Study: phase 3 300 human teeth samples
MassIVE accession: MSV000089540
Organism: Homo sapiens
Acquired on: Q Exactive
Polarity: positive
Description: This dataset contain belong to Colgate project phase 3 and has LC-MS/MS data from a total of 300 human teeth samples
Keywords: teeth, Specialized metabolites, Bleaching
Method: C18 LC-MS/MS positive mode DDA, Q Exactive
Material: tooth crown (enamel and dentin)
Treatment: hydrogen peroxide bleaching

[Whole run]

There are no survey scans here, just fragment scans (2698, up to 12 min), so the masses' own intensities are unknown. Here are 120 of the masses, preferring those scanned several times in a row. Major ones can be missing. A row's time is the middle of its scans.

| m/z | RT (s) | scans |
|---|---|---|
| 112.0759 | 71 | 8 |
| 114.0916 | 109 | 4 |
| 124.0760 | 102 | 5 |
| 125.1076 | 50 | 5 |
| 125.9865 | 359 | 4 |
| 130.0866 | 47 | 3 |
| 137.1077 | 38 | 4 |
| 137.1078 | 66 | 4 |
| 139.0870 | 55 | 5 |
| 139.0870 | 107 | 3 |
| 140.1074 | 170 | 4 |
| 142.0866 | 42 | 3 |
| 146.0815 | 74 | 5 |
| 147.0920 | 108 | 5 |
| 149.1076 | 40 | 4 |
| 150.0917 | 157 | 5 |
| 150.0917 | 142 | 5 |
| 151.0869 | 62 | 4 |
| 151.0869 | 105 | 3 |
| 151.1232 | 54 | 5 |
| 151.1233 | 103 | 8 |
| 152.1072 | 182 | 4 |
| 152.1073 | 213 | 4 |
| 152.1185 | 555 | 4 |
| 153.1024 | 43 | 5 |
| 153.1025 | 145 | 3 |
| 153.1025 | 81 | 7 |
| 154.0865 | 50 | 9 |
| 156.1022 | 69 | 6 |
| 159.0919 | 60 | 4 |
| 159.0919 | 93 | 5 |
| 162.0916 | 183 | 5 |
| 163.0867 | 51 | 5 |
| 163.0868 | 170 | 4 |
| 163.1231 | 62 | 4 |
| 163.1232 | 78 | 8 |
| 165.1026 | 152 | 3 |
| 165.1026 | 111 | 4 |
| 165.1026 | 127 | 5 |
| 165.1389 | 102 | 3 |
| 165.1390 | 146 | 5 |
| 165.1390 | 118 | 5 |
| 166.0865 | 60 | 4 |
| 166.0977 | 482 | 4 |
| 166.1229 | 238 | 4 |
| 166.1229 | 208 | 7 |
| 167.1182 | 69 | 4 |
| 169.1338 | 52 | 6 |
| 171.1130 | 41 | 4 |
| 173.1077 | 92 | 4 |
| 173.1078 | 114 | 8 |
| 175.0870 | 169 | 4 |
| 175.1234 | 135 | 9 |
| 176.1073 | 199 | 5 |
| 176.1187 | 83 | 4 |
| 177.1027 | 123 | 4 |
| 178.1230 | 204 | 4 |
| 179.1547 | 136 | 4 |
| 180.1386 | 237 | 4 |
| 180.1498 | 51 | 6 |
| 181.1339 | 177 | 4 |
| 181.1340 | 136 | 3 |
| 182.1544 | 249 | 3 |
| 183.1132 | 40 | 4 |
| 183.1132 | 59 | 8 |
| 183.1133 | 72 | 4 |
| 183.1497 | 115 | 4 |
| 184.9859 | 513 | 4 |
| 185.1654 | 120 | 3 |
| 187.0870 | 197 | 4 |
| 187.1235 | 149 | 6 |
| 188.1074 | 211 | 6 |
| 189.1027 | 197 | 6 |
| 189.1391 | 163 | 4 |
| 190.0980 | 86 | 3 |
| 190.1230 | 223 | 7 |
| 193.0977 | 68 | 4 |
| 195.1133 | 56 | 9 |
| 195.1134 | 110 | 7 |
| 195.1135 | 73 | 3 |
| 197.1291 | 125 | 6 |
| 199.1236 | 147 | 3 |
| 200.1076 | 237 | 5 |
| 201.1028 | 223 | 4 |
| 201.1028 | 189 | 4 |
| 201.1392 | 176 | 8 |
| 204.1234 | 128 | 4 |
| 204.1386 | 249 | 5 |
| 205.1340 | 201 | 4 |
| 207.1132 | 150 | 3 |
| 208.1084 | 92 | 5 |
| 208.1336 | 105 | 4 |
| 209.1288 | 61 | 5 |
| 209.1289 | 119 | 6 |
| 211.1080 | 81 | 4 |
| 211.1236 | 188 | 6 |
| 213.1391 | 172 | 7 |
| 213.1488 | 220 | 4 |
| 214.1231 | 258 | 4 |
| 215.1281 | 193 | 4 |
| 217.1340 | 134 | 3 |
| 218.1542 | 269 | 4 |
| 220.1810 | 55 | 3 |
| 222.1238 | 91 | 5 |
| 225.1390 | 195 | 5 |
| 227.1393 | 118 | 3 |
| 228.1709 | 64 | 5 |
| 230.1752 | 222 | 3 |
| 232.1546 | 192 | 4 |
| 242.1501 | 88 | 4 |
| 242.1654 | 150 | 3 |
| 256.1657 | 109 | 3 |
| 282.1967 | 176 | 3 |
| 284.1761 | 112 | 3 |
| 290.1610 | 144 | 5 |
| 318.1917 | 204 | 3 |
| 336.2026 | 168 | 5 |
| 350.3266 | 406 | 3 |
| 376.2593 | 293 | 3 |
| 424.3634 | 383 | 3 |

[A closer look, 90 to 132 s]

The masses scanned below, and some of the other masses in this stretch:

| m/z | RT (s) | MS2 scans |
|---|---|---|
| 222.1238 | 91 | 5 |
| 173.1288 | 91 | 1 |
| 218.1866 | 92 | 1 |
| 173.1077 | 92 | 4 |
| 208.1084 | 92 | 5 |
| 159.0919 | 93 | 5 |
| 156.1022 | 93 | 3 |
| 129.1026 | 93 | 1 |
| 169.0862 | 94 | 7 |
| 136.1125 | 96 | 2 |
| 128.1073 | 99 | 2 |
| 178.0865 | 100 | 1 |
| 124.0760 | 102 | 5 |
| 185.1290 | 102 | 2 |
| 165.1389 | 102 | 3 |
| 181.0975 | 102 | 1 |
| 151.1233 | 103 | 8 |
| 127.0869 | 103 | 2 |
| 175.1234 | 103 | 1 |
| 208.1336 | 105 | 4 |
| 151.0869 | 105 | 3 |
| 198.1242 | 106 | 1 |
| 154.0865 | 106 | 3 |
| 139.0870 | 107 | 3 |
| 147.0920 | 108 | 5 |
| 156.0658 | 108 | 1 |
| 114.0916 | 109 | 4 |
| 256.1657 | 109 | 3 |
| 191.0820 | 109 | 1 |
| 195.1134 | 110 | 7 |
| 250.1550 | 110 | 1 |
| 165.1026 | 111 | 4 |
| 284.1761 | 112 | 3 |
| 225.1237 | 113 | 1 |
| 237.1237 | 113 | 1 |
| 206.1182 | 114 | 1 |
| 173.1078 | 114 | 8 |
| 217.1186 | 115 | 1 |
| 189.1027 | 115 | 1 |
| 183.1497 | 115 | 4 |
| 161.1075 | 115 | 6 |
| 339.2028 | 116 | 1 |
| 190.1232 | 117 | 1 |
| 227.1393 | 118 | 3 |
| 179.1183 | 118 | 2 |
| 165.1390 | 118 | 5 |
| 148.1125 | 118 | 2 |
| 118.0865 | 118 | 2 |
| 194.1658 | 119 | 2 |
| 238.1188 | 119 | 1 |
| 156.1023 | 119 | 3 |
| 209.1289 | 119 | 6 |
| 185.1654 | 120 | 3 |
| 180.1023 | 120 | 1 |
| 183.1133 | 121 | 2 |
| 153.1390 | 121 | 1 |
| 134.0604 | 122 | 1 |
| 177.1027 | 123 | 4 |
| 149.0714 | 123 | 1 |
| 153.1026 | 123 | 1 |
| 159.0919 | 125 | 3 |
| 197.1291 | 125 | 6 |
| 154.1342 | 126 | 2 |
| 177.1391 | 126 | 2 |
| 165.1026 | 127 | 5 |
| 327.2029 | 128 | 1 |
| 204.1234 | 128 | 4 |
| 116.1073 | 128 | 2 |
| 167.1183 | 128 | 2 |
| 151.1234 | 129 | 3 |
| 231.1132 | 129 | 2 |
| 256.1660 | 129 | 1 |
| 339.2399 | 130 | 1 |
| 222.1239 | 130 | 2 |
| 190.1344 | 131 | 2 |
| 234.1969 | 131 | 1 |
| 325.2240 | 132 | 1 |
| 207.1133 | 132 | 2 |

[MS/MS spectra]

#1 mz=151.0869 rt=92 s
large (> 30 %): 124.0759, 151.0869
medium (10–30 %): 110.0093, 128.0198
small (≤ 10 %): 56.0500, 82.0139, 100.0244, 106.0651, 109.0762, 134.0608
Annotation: The ion is C8H11N2O+. Confidence 0.96.

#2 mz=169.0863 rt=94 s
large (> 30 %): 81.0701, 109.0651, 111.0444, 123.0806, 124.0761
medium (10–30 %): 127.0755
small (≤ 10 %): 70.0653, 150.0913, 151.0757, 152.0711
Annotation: The ion is C9H13O3+. Possibly formed in the source. Confidence 1.00.

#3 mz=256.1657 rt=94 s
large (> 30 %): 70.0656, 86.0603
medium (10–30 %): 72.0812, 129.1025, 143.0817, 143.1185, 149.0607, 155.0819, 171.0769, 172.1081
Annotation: Best ion formula, uncertain: C12H22N3O3+. Confidence 0.88.

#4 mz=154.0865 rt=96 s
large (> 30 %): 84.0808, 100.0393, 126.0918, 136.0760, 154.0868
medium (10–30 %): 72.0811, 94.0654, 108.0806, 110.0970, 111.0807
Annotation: The ion is C8H12NO2+. Confidence 0.96.

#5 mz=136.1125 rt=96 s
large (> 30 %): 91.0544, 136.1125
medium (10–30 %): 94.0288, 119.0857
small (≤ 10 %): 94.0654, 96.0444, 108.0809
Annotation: The ion is C9H14N+. Confidence 1.00. Class: Benzene and substituted derivatives.

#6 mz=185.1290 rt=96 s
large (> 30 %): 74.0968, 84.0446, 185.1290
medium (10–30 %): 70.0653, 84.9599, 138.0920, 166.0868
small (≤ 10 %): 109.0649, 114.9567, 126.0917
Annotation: The ion is C9H17N2O2+. Confidence 0.98. Class: Carboxylic acids and derivatives.

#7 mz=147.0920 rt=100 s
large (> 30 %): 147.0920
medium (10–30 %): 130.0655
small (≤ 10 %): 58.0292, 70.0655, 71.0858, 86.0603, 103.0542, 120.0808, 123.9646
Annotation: The ion is C9H11N2+. Confidence 1.00.

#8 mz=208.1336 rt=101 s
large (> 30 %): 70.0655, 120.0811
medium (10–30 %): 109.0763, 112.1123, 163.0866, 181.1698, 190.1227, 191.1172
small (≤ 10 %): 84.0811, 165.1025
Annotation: The ion is C12H18NO2+. Confidence 0.99.

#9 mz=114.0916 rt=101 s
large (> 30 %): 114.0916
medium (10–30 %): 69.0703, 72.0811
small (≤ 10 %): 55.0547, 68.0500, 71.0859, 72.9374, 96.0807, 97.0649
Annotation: The ion is C6H12NO+. Confidence 1.00.

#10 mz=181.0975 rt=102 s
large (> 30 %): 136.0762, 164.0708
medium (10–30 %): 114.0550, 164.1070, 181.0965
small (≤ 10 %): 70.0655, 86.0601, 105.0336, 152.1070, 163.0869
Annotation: The ion is C9H13N2O2+. Confidence 1.00.

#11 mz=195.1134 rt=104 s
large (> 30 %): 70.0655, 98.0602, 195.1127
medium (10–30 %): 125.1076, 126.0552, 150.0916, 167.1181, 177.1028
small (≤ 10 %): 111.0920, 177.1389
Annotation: The ion is C10H15N2O2+. Confidence 0.99.

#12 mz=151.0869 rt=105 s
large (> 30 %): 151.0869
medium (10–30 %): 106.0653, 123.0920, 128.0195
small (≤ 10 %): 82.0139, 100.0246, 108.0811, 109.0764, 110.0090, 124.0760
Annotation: The ion is C8H11N2O+. Confidence 0.97.

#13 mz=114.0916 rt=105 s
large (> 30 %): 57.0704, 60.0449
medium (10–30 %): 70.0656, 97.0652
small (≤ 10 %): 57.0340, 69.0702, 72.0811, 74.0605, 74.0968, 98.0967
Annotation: The ion is C6H12NO+. Confidence 1.00.

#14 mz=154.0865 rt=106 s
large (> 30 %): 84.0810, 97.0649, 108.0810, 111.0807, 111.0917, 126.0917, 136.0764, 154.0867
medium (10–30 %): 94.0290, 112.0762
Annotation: The ion is C8H12NO2+. Confidence 1.00.

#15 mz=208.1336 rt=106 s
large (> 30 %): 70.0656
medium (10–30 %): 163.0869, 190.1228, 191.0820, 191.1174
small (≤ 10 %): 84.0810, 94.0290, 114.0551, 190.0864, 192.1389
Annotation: The ion is C12H18NO2+. Confidence 0.99.

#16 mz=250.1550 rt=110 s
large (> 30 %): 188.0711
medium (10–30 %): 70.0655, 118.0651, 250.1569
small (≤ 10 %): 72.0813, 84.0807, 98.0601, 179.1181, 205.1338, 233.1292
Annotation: C13H20N3O2+; most likely C13H16N2O2 as [M+NH4]+. No structure assigned. Some main peaks are unassigned, so the spectrum may be mixed.

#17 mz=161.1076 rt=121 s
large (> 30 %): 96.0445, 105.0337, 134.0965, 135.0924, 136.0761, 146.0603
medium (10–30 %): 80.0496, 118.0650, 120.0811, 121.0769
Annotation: Precursor loses HCN to 134.0965. Best ion formula, uncertain: C10H13N2+.

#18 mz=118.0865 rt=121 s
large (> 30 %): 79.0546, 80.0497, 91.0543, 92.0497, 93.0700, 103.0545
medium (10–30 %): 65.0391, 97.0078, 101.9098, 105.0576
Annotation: Best ion formula, uncertain: C5H12NO2+. Some main peaks are unassigned, so the spectrum may be mixed.

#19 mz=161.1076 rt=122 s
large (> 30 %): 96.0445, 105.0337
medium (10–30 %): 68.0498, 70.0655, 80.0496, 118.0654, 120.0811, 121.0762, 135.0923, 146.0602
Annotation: Best ion formula, uncertain: C10H13N2+. Some main peaks are unassigned, so the spectrum may be mixed.

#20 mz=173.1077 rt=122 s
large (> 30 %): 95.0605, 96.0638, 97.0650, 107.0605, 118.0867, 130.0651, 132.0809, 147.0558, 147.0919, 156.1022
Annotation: Precursor loses C6H6 to 95.0605. The ion is C11H13N2+. This scan alone may not settle the call. Some main peaks are unassigned, so the spectrum may be mixed.

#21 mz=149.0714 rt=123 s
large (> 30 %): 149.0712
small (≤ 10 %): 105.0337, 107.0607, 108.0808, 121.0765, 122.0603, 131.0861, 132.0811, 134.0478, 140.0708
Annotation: Precursor loses HCN to 122.0603, CO to 121.0765, C2H2O to 107.0607. C8H9N2O+; most likely C8H8N2O as [M+H]+. No structure assigned. Confidence 0.84.

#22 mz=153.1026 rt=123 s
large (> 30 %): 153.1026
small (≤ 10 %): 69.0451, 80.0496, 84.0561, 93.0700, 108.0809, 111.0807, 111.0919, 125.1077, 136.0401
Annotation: Precursor loses CO to 125.1077, C2H2O to 111.0919, CH3NO to 108.0809. C8H13N2O+; most likely C8H12N2O as [M+H]+. No structure assigned. Confidence 0.77.

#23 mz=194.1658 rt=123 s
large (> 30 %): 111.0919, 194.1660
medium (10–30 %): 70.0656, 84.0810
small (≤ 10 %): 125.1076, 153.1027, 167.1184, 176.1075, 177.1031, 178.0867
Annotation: Best ion formula, uncertain: C11H20N3+. Confidence 0.75.

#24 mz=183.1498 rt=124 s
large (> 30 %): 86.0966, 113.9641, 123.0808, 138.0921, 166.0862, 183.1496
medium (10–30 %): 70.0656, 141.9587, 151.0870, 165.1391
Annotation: Precursor loses H2O to 165.1391, C2H7N to 138.0921. Best ion formula, uncertain: C10H19N2O+.

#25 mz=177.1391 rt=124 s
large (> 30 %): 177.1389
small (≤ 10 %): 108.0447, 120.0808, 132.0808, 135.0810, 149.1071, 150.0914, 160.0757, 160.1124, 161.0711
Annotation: Precursor loses NH3 to 160.1124, C2H4 to 149.1071, C2H7N to 132.0808. Best ion formula, uncertain: C11H17N2+.

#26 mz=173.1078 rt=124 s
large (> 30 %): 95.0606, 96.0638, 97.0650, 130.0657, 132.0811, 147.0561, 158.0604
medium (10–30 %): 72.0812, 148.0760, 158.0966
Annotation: Precursor loses C6H6 to 95.0606. Best ion formula, uncertain: C11H13N2+. This scan alone may not settle the call. Some main peaks are unassigned, so the spectrum may be mixed.

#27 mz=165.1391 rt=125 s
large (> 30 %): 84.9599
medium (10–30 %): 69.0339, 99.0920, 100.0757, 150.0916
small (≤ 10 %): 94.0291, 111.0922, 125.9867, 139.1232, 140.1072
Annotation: Best ion formula, uncertain: C10H17N2+. This scan alone may not settle the call. Some main peaks are unassigned, so the spectrum may be mixed.

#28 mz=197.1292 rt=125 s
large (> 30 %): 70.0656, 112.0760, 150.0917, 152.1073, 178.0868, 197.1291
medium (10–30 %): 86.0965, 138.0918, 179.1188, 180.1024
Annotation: Precursor loses NH3 to 180.1024, H2O to 179.1188, CH3NO to 152.1073. Best ion formula, uncertain: C10H17N2O2+. Confidence 0.80.

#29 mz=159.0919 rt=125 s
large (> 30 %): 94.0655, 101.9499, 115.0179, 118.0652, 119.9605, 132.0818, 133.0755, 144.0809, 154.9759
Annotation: Precursor loses HCN to 132.0818. The ion is C10H11N2+. This scan alone may not settle the call.

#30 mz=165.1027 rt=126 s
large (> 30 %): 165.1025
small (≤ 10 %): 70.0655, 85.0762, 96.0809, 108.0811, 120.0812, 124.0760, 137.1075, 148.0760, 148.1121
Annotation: Precursor loses NH3 to 148.0760, CO to 137.1075, CH3NO to 120.0812. Best ion formula, uncertain: C9H13N2O+. Confidence 0.74.

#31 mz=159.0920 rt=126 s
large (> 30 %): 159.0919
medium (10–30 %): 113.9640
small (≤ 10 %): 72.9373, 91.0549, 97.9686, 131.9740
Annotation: Best ion formula, uncertain: C10H11N2+. This scan alone may not settle the call.

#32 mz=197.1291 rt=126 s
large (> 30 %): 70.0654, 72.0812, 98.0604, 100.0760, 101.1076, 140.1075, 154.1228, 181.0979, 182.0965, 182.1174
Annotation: Precursor loses HNCO to 154.1228. Best ion formula, uncertain: C10H17N2O2+. Confidence 0.56.

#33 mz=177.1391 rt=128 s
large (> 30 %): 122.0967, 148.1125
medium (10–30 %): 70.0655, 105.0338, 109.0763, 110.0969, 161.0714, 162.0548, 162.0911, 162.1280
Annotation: Precursor loses C5H8 to 109.0763. Best ion formula, uncertain: C11H17N2+. Confidence 0.75.

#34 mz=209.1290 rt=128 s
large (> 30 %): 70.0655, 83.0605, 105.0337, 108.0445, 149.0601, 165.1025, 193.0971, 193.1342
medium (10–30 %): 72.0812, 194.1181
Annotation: The ion is C11H17N2O2+. This scan alone may not settle the call. Confidence 0.95.

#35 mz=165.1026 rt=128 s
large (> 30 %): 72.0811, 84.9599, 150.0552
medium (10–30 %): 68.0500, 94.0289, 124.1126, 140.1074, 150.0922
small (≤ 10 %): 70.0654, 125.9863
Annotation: Best ion formula, uncertain: C9H13N2O+. This scan alone may not settle the call. Some main peaks are unassigned, so the spectrum may be mixed.

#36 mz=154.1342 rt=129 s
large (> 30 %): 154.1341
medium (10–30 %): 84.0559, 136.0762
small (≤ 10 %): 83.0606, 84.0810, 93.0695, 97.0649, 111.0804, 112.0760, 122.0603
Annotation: Best ion formula, uncertain: C8H16N3+.

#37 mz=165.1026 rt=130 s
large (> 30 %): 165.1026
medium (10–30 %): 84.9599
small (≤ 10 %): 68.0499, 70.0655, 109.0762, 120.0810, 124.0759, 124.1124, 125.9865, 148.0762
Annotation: Precursor loses NH3 to 148.0762, CH3NO to 120.0810. Best ion formula, uncertain: C9H13N2O+.

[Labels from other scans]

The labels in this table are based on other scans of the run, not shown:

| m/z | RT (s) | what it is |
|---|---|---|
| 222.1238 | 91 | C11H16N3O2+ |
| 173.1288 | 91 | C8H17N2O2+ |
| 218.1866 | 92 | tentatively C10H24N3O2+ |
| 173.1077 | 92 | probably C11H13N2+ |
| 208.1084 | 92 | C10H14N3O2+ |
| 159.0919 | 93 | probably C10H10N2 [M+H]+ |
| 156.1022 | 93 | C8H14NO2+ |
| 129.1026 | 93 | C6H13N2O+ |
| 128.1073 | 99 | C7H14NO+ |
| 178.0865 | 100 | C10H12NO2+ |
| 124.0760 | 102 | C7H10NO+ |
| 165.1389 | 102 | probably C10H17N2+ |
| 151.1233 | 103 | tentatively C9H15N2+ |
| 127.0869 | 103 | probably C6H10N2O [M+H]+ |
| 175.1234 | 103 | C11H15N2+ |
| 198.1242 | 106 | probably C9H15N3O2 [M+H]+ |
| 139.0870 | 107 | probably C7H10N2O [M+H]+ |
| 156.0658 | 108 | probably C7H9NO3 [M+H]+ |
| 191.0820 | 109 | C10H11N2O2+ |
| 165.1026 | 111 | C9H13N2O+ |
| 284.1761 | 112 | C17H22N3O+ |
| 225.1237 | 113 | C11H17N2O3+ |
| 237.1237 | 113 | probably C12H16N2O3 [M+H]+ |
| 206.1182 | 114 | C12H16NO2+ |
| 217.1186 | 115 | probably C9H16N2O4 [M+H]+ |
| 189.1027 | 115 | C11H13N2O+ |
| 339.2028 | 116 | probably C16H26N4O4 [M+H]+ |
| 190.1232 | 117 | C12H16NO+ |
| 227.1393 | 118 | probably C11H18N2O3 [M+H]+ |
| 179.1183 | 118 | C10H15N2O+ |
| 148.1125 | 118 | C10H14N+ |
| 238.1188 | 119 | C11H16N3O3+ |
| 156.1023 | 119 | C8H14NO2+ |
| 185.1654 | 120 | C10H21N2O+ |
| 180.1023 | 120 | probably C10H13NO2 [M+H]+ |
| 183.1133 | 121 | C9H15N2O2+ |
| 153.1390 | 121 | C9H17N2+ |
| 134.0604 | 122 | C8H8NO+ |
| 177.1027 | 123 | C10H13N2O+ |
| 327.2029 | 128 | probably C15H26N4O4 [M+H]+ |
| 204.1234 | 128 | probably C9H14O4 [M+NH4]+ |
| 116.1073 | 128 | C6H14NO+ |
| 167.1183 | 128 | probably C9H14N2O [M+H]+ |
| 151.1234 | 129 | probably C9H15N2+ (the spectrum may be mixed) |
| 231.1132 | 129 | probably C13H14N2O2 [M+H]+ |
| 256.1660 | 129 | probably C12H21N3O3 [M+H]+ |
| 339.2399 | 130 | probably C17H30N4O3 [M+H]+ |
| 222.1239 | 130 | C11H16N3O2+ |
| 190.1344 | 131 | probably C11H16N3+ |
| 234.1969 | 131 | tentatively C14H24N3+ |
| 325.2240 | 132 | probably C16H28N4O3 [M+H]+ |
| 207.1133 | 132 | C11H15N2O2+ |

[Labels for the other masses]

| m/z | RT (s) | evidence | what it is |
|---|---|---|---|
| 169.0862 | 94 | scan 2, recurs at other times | C9H13O3+ (perhaps background, or a peak's tail) |
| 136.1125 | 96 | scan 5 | C9H14N+ |
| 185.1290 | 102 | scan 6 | C9H17N2O2+ |
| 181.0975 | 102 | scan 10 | C9H13N2O2+ |
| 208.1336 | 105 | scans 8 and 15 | C12H18NO2+ |
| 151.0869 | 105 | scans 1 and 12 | C8H11N2O+ |
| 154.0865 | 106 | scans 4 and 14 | C8H12NO2+ |
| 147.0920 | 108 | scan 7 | C9H11N2+ |
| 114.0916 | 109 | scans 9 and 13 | C6H12NO+ |
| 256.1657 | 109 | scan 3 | tentatively C12H22N3O3+ |
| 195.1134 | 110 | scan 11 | C10H15N2O2+ |
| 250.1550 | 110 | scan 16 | probably C13H16N2O2 [M+NH4]+ (the spectrum may be mixed) |
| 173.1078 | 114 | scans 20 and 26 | probably C11H13N2+ (the spectrum may be mixed) |
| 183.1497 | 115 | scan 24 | tentatively C10H19N2O+ |
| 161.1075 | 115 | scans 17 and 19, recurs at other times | tentatively C10H13N2+ (perhaps background, or a peak's tail) |
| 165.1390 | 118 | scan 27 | tentatively C10H17N2+ (the spectrum may be mixed) |
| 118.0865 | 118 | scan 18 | tentatively C5H12NO2+ (the spectrum may be mixed) |
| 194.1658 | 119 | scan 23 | tentatively C11H20N3+ |
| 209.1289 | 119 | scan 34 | probably C11H17N2O2+ |
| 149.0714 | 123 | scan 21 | probably C8H8N2O [M+H]+ |
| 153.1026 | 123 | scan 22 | probably C8H12N2O [M+H]+ |
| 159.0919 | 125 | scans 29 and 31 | probably C10H11N2+ |
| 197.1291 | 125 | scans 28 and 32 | tentatively C10H17N2O2+ |
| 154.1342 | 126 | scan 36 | tentatively C8H16N3+ |
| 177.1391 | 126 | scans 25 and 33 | tentatively C11H17N2+ |
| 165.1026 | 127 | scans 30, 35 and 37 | tentatively C9H13N2O+ |